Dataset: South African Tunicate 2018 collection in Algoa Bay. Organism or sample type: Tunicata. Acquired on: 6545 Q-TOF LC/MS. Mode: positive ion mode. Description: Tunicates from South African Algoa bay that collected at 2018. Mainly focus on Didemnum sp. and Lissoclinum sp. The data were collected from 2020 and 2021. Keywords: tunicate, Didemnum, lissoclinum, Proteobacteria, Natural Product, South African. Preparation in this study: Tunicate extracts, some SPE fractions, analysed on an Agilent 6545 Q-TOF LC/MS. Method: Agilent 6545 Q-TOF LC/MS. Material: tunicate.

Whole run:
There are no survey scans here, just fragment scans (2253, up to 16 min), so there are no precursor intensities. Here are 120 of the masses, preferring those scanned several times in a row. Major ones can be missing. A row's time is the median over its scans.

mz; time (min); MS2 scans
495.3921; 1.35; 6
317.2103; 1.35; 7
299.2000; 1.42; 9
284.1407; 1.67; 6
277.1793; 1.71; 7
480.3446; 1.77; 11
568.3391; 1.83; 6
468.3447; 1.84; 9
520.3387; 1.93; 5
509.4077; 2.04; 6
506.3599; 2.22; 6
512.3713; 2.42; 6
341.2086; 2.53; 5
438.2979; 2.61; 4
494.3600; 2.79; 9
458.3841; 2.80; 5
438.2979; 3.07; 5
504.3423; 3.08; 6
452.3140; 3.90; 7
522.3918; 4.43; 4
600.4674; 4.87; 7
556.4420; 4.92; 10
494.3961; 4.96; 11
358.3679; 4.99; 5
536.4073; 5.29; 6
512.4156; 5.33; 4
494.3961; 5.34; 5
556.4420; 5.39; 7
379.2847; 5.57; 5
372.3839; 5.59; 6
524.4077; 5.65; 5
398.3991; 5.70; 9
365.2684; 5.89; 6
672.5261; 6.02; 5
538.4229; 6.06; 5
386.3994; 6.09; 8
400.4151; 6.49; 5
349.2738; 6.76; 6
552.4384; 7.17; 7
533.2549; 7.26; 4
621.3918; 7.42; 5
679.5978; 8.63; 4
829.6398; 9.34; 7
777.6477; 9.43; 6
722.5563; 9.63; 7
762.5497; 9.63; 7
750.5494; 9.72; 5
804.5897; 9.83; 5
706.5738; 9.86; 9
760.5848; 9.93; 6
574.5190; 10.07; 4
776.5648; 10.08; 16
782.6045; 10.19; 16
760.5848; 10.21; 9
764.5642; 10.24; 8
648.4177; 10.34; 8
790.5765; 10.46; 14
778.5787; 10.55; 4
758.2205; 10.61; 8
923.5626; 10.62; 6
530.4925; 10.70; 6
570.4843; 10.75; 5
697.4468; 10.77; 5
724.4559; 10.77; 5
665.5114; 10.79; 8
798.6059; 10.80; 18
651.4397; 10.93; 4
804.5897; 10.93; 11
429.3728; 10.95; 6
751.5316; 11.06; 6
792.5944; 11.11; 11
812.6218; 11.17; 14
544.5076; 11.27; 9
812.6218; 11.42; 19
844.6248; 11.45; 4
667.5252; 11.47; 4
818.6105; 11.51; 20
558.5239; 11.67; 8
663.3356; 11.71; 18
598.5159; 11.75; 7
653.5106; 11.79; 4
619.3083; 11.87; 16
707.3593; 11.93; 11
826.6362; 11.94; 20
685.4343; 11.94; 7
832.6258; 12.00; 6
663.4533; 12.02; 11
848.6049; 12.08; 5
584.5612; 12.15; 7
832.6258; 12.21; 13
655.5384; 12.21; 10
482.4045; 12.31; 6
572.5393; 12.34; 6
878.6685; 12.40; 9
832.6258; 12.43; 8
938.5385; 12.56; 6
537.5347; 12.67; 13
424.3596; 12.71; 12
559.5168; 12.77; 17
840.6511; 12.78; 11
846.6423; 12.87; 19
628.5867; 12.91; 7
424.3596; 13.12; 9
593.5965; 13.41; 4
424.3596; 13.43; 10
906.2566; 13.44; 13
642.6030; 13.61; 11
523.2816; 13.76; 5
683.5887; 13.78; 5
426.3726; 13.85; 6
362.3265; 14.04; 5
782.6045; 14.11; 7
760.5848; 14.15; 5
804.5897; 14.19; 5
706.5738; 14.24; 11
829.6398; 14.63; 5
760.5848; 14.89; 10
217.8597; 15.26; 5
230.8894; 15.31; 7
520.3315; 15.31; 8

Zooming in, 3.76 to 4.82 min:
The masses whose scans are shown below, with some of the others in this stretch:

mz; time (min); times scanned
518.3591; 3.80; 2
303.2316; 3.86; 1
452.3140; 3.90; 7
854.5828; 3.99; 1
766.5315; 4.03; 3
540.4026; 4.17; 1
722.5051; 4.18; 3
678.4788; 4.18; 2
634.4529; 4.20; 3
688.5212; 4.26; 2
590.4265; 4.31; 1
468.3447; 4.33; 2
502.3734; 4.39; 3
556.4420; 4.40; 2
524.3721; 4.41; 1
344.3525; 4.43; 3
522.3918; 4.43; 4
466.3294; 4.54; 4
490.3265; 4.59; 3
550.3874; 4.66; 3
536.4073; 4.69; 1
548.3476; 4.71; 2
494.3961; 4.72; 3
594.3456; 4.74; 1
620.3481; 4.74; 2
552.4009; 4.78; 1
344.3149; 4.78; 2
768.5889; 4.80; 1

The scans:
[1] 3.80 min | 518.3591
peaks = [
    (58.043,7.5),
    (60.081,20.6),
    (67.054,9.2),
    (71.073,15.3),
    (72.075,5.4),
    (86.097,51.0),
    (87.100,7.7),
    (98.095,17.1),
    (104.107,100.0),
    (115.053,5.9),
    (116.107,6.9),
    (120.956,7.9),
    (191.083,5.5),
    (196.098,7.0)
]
Tentatively the lipid LPC O-19:3 (C27H52NO6P, [M+H]+).
Peak assignments: 60.081 C3H10N+; 67.054 C5H7+; 86.097 C5H12N+; 98.095 C6H12N+; 104.107 C5H14NO+; 115.053 C9H7+; 116.107 C6H14NO+; 191.083 C8H16O3P+

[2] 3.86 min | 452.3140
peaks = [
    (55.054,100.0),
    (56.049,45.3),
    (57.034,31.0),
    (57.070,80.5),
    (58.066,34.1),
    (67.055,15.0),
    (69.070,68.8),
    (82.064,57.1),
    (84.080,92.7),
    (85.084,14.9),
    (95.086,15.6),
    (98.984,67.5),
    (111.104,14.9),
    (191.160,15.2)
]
Ion formula probably C22H47NO6P+.
Peak assignments: 55.054 C4H7+; 56.049 C3H6N+; 57.034 C3H5O+; 57.070 C4H9+; 69.070 C5H9+; 82.064 C5H8N+; 84.080 C5H10N+; 98.984 H4O4P+

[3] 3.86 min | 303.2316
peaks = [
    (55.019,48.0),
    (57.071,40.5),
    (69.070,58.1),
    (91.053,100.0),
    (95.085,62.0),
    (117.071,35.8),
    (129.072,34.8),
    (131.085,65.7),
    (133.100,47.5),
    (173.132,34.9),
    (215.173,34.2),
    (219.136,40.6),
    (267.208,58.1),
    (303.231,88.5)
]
Ion formula C20H31O2+; adduct and structure open.

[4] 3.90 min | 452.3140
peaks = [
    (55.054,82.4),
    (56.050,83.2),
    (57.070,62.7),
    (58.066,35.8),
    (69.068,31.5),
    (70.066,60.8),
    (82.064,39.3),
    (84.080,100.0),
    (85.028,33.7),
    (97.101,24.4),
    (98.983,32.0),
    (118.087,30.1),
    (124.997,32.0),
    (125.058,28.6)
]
Lipid LPE O-17:1 (C22H46NO6P, [M+H]+); chains and positions are not fixed. This scan alone may not settle the call.
Peak assignments: 55.054 C4H7+; 56.050 C3H6N+; 57.070 C4H9+; 58.066 C3H8N+; 84.080 C5H10N+; 85.028 C4H5O2+; 97.101 C7H13+; 118.087 C5H12NO2+; 125.058 C7H9O2+

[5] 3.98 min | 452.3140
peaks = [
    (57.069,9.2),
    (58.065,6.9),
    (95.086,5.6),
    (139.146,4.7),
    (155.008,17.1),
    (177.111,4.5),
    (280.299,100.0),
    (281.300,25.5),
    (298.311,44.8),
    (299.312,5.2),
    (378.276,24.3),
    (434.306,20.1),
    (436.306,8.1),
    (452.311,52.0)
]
Tentatively the lipid LPE O-17:1 (C22H46NO6P, [M+H]+).
Peak assignments: 57.069 C4H9+; 58.065 C3H8N+; 95.086 C7H11+; 280.299 C19H38N+; 298.311 C19H40NO+; 378.276 C19H41NO4P+; 452.311 C22H47NO6P+ precursor

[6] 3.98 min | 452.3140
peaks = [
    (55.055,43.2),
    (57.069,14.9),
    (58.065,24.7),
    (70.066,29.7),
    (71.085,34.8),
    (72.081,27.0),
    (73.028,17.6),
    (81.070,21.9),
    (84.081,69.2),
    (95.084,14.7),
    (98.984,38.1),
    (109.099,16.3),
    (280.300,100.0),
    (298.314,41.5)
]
Ion formula probably C22H47NO6P+.
Peak assignments: 55.055 C4H7+; 57.069 C4H9+; 58.065 C3H8N+; 70.066 C4H8N+; 71.085 C5H11+; 72.081 C4H10N+; 73.028 C3H5O2+; 81.070 C6H9+; 84.081 C5H10N+; 98.984 H4O4P+; 280.300 C19H38N+

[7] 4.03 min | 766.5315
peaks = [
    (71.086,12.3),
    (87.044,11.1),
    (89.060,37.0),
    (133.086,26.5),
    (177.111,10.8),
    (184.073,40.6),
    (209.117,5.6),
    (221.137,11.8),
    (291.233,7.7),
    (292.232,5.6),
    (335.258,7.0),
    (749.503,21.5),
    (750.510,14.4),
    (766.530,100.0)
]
Precursor loses NH3 to 749.503. By mass alone: 89.060 C4H9O2+, 87.044 C4H7O2+, 71.086 C5H11+. Commonly read as 89.060 (polyethylene glycol unit), though other structures fit.

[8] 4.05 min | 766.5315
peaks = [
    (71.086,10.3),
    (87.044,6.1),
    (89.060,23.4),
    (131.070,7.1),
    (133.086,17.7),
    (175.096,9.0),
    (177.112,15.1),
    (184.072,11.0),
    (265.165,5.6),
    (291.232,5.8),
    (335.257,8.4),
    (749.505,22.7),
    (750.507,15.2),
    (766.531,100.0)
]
Precursor loses NH3 to 749.505. By mass alone: 133.086 C6H13O3+, 131.070 C6H11O3+, 89.060 C4H9O2+, 87.044 C4H7O2+, 71.086 C5H11+. Commonly read as 133.086 (polyethylene glycol unit), 89.060 (polyethylene glycol unit), though other structures fit.

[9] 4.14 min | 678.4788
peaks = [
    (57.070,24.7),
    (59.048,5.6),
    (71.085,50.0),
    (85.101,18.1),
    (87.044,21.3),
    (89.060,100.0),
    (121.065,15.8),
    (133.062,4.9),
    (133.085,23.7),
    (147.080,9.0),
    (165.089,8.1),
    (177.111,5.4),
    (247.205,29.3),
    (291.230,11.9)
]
Ion C35H68NO11+, likely [M+NH4]+ of C35H64O11; structure open. Class: Phenol ethers.
Ranked candidates for C35H64O11 [M+NH4]+: 29% CCCCCCCCCc1ccc(OCCOCCOCCOCCOCCOCCOCCOCCOCCOCCO)cc1; 14% CCCCCCC(C)(C)c1ccc(OCCOCCOCCOCCOCCOCCOCCOCCOCCOCCO)cc1; 6% CC(C)C(C)CC(C)(C)c1ccc(OCCOCCOCCOCCOCCOCCOCCOCCOCCOCCO)cc1; 3% CC(C)CCCCCCc1ccc(OCCOCCOCCOCCOCCOCCOCCOCCOCCOCCO)cc1; 48% not listed
Peak assignments: 57.070 C4H9+; 59.048 C3H7O+; 71.085 C5H11+; 85.101 C6H13+; 87.044 C4H7O2+; 89.060 C4H9O2+; 121.065 C8H9O+; 133.085 C6H13O3+; 147.080 C10H11O+; 177.111 C8H17O4+; 247.205 C17H27O+; 291.230 C19H31O2+

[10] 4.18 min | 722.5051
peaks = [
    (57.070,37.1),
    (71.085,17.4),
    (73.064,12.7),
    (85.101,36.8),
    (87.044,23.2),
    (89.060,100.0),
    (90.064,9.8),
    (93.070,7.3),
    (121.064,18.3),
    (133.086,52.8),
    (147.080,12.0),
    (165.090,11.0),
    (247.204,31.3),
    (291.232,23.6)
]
Tentatively CCCCCCCCCc1ccc(OCCOCCOCCOCCOCCOCCOCCOCCOCCOCCOCCO)cc1 or a related isomer (C37H68O12, [M+NH4]+). Class: Phenol ethers.
Ranked candidates for C37H68O12 [M+NH4]+: 37% CCCCCCCCCc1ccc(OCCOCCOCCOCCOCCOCCOCCOCCOCCOCCOCCO)cc1; 11% CCCCCCC(C)(C)c1ccc(OCCOCCOCCOCCOCCOCCOCCOCCOCCOCCOCCO)cc1; 6% CCC(C)CCC(CC)c1ccc(OCCOCCOCCOCCOCCOCCOCCOCCOCCOCCOCCO)cc1; 46% not listed
Peak assignments: 57.070 C4H9+; 71.085 C5H11+; 73.064 C4H9O+; 85.101 C6H13+; 87.044 C4H7O2+; 89.060 C4H9O2+; 93.070 C7H9+; 121.064 C8H9O+; 133.086 C6H13O3+; 147.080 C10H11O+; 165.090 C10H13O2+; 247.204 C17H27O+; 291.232 C19H31O2+

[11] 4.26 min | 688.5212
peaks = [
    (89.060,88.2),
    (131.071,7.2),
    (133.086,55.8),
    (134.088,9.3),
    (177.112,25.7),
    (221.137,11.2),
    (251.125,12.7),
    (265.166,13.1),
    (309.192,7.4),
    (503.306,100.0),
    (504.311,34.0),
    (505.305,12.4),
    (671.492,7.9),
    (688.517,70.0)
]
Ion C34H74NO12+, likely [M+NH4]+ of C34H70O12; structure open. Class: Organooxygen compounds.
Peak assignments: 89.060 C4H9O2+; 133.086 C6H13O3+; 177.112 C8H17O4+; 221.137 C10H21O5+; 265.166 C15H23NO3+•; 503.306 C22H47O12+; 671.492 C34H71O12+; 688.517 C34H74NO12+ precursor

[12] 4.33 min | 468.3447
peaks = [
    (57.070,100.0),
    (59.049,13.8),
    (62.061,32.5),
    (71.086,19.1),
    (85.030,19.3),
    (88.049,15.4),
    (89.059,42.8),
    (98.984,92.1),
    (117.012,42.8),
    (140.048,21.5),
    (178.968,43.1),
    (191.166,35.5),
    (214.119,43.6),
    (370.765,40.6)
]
Ion formula probably C23H51NO6P+. May be an in-source fragment.
Peak assignments: 57.070 C4H9+; 59.049 C3H7O+; 71.086 C5H11+; 98.984 H4O4P+; 191.166 C13H21N+•; 214.119 C7H21NO4P+

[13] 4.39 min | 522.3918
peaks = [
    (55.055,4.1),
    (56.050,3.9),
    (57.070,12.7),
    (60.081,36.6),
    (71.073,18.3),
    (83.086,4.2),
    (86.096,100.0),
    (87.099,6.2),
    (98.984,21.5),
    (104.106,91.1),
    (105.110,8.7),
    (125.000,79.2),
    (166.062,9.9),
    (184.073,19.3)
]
Likely the lipid LPC O-19:1 (C27H56NO6P, [M+H]+).
Peak assignments: 55.055 C4H7+; 57.070 C4H9+; 60.081 C3H10N+; 86.096 C5H12N+; 98.984 H4O4P+; 104.106 C5H14NO+; 125.000 C2H6O4P+; 166.062 C5H13NO3P+; 184.073 C5H15NO4P+

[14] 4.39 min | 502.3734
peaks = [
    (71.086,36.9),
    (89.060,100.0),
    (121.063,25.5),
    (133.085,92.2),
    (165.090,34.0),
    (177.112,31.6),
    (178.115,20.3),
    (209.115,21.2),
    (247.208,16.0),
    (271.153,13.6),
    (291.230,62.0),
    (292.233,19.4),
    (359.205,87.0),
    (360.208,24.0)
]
Ion formula probably C27H52NO7+. This scan alone may not settle the call.
Ranked candidates for C27H48O7 [M+NH4]+: 41% CCCCCCCCCc1ccc(OCCOCCOCCOCCOCCOCCO)cc1; 4% CCCCCCCCCc1ccccc1OCCOCCOCCOCCOCCOCCO; 55% not listed
Peak assignments: 71.086 C5H11+; 165.090 C10H13O2+; 271.153 C14H23O5+; 359.205 C18H31O7+

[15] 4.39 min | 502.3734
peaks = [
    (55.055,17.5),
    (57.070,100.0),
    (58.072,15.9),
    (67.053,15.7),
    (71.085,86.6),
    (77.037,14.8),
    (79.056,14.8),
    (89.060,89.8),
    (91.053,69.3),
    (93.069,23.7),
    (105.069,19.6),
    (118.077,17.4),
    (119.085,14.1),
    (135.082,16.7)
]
Ion formula probably C27H52NO7+.
Ranked candidates for C27H48O7 [M+NH4]+: 19% CCCCCCCCCc1ccc(OCCOCCOCCOCCOCCOCCO)cc1; 5% CCCCCCCCCc1ccccc1OCCOCCOCCOCCOCCOCCO; 4% CCCCCCC(C)(C)c1ccc(OCCOCCOCCOCCOCCOCCO)cc1; 3% CCCCCC(C)(CC)c1ccc(OCCOCCOCCOCCOCCOCCO)cc1; 69% not listed
Peak assignments: 57.070 C4H9+; 71.085 C5H11+; 91.053 C7H7+; 93.069 C7H9+; 118.077 C9H10+•; 119.085 C9H11+

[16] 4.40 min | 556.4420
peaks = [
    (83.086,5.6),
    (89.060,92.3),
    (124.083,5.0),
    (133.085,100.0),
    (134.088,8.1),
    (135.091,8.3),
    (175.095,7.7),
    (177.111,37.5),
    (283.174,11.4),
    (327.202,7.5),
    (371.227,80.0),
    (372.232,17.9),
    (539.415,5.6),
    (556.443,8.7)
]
Tentatively Octaethylene glycol monododecyl ether, CCCCCCCCCCCCOCCOCCOCCOCCOCCOCCOCCOCCO or a related isomer (C28H58O9, [M+NH4]+). Class: Organooxygen compounds.
Ranked candidates for C28H58O9 [M+NH4]+: 32% Octaethylene glycol monododecyl ether, CCCCCCCCCCCCOCCOCCOCCOCCOCCOCCOCCOCCO; 4% CCCCCCCCCCC(C)OCCOCCOCCOCCOCCOCCOCCOCCO (in silico); 3% CCCCCCCCCC(CC)OCCOCCOCCOCCOCCOCCOCCOCCO (in silico); 61% not listed
Peak assignments: 83.086 C6H11+; 89.060 C4H9O2+; 133.085 C6H13O3+; 175.095 C8H15O4+; 177.111 C8H17O4+; 283.174 C12H27O7+; 327.202 C14H31O8+; 371.227 C16H35O9+; 539.415 C28H59O9+; 556.443 C28H62NO9+ precursor

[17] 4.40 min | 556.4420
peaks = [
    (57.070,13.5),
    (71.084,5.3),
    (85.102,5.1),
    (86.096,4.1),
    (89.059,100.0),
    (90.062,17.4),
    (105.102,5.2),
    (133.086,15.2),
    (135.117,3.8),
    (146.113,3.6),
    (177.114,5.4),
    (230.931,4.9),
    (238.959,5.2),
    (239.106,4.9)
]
[M+NH4]+ of C28H58O9; probably Octaethylene glycol monododecyl ether, CCCCCCCCCCCCOCCOCCOCCOCCOCCOCCOCCOCCO or a near isomer. Class: Organooxygen compounds.
Peak assignments: 57.070 C4H9+; 71.084 C5H11+; 85.102 C6H13+; 89.059 C4H9O2+; 133.086 C6H13O3+

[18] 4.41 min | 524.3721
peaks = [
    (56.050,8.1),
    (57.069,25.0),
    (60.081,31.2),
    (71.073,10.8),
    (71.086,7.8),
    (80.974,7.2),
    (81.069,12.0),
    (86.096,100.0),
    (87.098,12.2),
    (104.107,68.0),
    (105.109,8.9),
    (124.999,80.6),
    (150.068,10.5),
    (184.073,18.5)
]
[M+H]+ of C26H54NO7P. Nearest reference: LPC 18:0; the fit is partial. Belongs to lysophosphatidylcholine.
Peak assignments: 81.069 C6H9+; 86.096 C5H12N+; 104.107 C5H14NO+; 124.999 C2H6O4P+; 184.073 C5H15NO4P+

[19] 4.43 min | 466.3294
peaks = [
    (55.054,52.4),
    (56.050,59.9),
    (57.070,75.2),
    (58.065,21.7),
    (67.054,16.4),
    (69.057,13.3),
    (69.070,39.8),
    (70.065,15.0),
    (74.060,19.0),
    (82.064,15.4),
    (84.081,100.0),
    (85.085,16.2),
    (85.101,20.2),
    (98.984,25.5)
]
Ion C23H49NO6P+, likely [M+H]+ of C23H48NO6P; structure open. Class: Glycerophospholipids. This scan alone may not settle the call.
Peak assignments: 55.054 C4H7+; 56.050 C3H6N+; 57.070 C4H9+; 58.065 C3H8N+; 67.054 C5H7+; 69.070 C5H9+; 70.065 C4H8N+; 74.060 C3H8NO+; 84.081 C5H10N+; 85.101 C6H13+; 98.984 H4O4P+

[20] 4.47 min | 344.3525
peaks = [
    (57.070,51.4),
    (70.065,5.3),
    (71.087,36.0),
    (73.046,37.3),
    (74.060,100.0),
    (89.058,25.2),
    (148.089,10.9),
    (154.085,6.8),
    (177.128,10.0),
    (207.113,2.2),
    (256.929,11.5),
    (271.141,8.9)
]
Ion formula probably C21H46NO2+.
Peak assignments: 57.070 C4H9+; 70.065 C4H8N+; 74.060 C3H8NO+

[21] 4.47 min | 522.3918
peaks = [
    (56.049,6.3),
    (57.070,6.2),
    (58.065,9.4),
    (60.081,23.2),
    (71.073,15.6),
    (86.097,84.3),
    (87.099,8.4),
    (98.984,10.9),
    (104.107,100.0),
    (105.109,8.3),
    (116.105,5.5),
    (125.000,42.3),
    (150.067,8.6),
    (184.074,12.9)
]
Likely the lipid LPC O-19:1 (C27H56NO6P, [M+H]+).
Peak assignments: 56.049 C3H6N+; 57.070 C4H9+; 58.065 C3H8N+; 60.081 C3H10N+; 86.097 C5H12N+; 98.984 H4O4P+; 104.107 C5H14NO+; 125.000 C2H6O4P+

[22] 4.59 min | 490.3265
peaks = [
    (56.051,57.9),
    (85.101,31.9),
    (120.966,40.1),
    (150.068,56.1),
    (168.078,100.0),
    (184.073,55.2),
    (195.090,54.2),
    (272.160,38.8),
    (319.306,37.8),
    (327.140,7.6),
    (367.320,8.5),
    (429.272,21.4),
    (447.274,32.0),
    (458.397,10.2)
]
Tentatively the lipid LPE O-18:0 (C23H50NO6P, [M+Na]+). This scan alone may not settle the call.
Peak assignments: 85.101 C6H13+; 272.160 C10H27NO5P+; 429.272 C21H43NaO5P+

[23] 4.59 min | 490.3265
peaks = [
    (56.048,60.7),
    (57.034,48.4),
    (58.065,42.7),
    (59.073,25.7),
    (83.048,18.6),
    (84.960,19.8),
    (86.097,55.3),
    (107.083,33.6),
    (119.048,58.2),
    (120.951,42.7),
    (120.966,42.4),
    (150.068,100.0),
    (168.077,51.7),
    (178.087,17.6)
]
Tentatively the lipid LPE O-18:0 (C23H50NO6P, [M+Na]+). This scan alone may not settle the call.
Peak assignments: 56.048 C3H6N+; 57.034 C3H5O+; 58.065 C3H8N+; 83.048 C5H7O+; 86.097 C5H12N+

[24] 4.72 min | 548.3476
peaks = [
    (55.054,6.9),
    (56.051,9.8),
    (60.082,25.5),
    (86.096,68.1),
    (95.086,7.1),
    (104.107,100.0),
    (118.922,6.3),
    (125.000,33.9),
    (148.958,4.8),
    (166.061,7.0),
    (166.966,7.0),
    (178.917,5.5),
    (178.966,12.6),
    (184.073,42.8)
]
Tentatively the lipid PC O-18:0 (C26H56NO6P, [M+K]+). This ion alone may not settle the call.
Peak assignments: 55.054 C4H7+; 60.082 C3H10N+; 86.096 C5H12N+; 95.086 C7H11+; 104.107 C5H14NO+

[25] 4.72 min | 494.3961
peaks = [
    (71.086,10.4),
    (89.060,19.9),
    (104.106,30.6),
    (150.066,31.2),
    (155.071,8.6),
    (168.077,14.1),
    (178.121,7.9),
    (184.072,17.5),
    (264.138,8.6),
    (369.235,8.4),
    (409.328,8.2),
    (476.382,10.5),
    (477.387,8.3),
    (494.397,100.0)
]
Ion formula probably C26H57NO5P+. This scan alone may not settle the call.

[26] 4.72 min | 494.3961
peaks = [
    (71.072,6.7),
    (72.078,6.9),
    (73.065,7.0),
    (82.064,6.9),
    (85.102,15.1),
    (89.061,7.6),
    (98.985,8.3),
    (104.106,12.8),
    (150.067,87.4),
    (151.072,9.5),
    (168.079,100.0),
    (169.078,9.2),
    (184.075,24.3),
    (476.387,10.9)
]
Ion formula probably C26H57NO5P+.
Peak assignments: 73.065 C4H9O+; 85.102 C6H13+; 98.985 H4O4P+; 104.106 C5H14NO+; 168.079 C5H15NO3P+; 476.387 C26H55NO4P+

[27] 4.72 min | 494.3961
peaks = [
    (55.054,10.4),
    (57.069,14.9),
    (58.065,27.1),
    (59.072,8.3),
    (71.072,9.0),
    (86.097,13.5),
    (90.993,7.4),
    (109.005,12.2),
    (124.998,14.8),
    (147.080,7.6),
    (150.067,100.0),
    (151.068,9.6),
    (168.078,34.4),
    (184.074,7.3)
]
Ion formula probably C26H57NO5P+.
Ranked candidates for C26H57NO5P [M]+: 8% CCCCCCCCCCCCCCCCCCOCC(O)COP(=O)(O)CC[N+](C)(C)C; 5% CCCCCCCCCCCCCCCCOCC(COP(=O)(O)CC[N+](C)(C)C)OCC (in silico); 87% not listed
Peak assignments: 55.054 C4H7+; 57.069 C4H9+; 58.065 C3H8N+; 86.097 C5H12N+; 109.005 C2H6O3P+; 147.080 C10H11O+; 168.078 C5H15NO3P+

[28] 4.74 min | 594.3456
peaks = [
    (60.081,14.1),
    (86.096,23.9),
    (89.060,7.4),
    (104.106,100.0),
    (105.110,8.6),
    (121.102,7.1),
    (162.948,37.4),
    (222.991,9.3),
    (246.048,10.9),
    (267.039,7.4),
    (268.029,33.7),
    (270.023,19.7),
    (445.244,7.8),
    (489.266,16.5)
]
By mass alone: 104.106 C5H14NO+, 89.060 C4H9O2+, 86.096 C5H12N+, 60.081 C3H10N+. Commonly read as 104.106 (choline), though other structures fit.

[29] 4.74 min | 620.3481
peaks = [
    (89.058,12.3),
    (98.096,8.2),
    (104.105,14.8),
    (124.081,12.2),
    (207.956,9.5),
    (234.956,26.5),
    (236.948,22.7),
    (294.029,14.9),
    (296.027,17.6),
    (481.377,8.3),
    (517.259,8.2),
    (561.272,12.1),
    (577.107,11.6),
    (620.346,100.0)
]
Precursor loses C3H9N to 561.272. By mass alone: 98.096 C6H12N+.

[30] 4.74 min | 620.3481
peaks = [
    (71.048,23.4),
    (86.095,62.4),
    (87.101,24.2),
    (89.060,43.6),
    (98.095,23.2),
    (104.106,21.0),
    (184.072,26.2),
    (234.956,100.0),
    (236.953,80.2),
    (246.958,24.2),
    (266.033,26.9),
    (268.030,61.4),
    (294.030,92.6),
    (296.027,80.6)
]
By mass alone: 104.106 C5H14NO+, 89.060 C4H9O2+. Commonly read as 104.106 (choline), 89.060 (polyethylene glycol unit), though other structures fit.

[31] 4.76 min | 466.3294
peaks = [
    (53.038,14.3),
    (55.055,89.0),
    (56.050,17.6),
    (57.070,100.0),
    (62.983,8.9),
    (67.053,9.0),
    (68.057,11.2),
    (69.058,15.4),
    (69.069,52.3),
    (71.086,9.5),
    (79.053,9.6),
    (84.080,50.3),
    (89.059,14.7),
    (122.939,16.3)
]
Ion formula probably C23H49NO6P+.
Peak assignments: 53.038 C4H5+; 55.055 C4H7+; 57.070 C4H9+; 69.069 C5H9+; 71.086 C5H11+; 79.053 C6H7+; 84.080 C5H10N+

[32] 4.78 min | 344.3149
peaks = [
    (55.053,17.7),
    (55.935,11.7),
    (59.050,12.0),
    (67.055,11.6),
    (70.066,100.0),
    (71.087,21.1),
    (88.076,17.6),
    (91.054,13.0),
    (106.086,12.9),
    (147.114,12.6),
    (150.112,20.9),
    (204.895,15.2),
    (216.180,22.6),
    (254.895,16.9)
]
Ion formula probably C20H42NO3+.
Peak assignments: 91.054 C7H7+; 150.112 C6H16NO3+

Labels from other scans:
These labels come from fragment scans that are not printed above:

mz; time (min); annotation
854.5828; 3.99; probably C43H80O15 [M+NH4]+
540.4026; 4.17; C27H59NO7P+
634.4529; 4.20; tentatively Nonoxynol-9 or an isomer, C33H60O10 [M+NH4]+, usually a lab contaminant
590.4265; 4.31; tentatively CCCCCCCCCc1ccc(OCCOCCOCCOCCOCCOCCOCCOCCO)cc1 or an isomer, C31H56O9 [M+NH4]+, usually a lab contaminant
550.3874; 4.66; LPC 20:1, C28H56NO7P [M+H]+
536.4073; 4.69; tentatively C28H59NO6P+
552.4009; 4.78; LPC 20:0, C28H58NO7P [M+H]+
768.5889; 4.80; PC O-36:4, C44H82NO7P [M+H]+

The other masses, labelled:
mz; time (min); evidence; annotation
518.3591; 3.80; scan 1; tentatively LPC O-19:3, C27H52NO6P [M+H]+
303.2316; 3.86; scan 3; probably C20H31O2+
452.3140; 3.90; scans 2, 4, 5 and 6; likely LPE O-17:1, C22H46NO6P [M+H]+
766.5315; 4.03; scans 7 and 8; unlabelled
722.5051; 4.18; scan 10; tentatively CCCCCCCCCc1ccc(OCCOCCOCCOCCOCCOCCOCCOCCOCCOCCOCCO)cc1 or an isomer, C37H68O12 [M+NH4]+, usually a lab contaminant
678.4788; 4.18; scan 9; probably C35H64O11 [M+NH4]+
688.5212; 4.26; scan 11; probably C34H70O12 [M+NH4]+
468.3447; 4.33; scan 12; tentatively C23H51NO6P+
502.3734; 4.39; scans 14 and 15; tentatively C27H52NO7+
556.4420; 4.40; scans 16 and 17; likely Octaethylene glycol monododecyl ether or an isomer, C28H58O9 [M+NH4]+, usually a lab contaminant
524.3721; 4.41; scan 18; tentatively LPC 18:0 or an isomer, C26H54NO7P [M+H]+
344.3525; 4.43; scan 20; tentatively C21H46NO2+
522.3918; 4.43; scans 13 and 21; likely LPC O-19:1, C27H56NO6P [M+H]+
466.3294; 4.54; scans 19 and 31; probably C23H48NO6P [M+H]+
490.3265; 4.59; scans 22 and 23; tentatively LPE O-18:0, C23H50NO6P [M+Na]+
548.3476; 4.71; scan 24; tentatively PC O-18:0, C26H56NO6P [M+K]+
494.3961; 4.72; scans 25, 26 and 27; tentatively C26H57NO5P+
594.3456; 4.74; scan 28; unlabelled
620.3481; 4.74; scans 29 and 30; unlabelled
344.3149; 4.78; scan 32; tentatively C20H42NO3+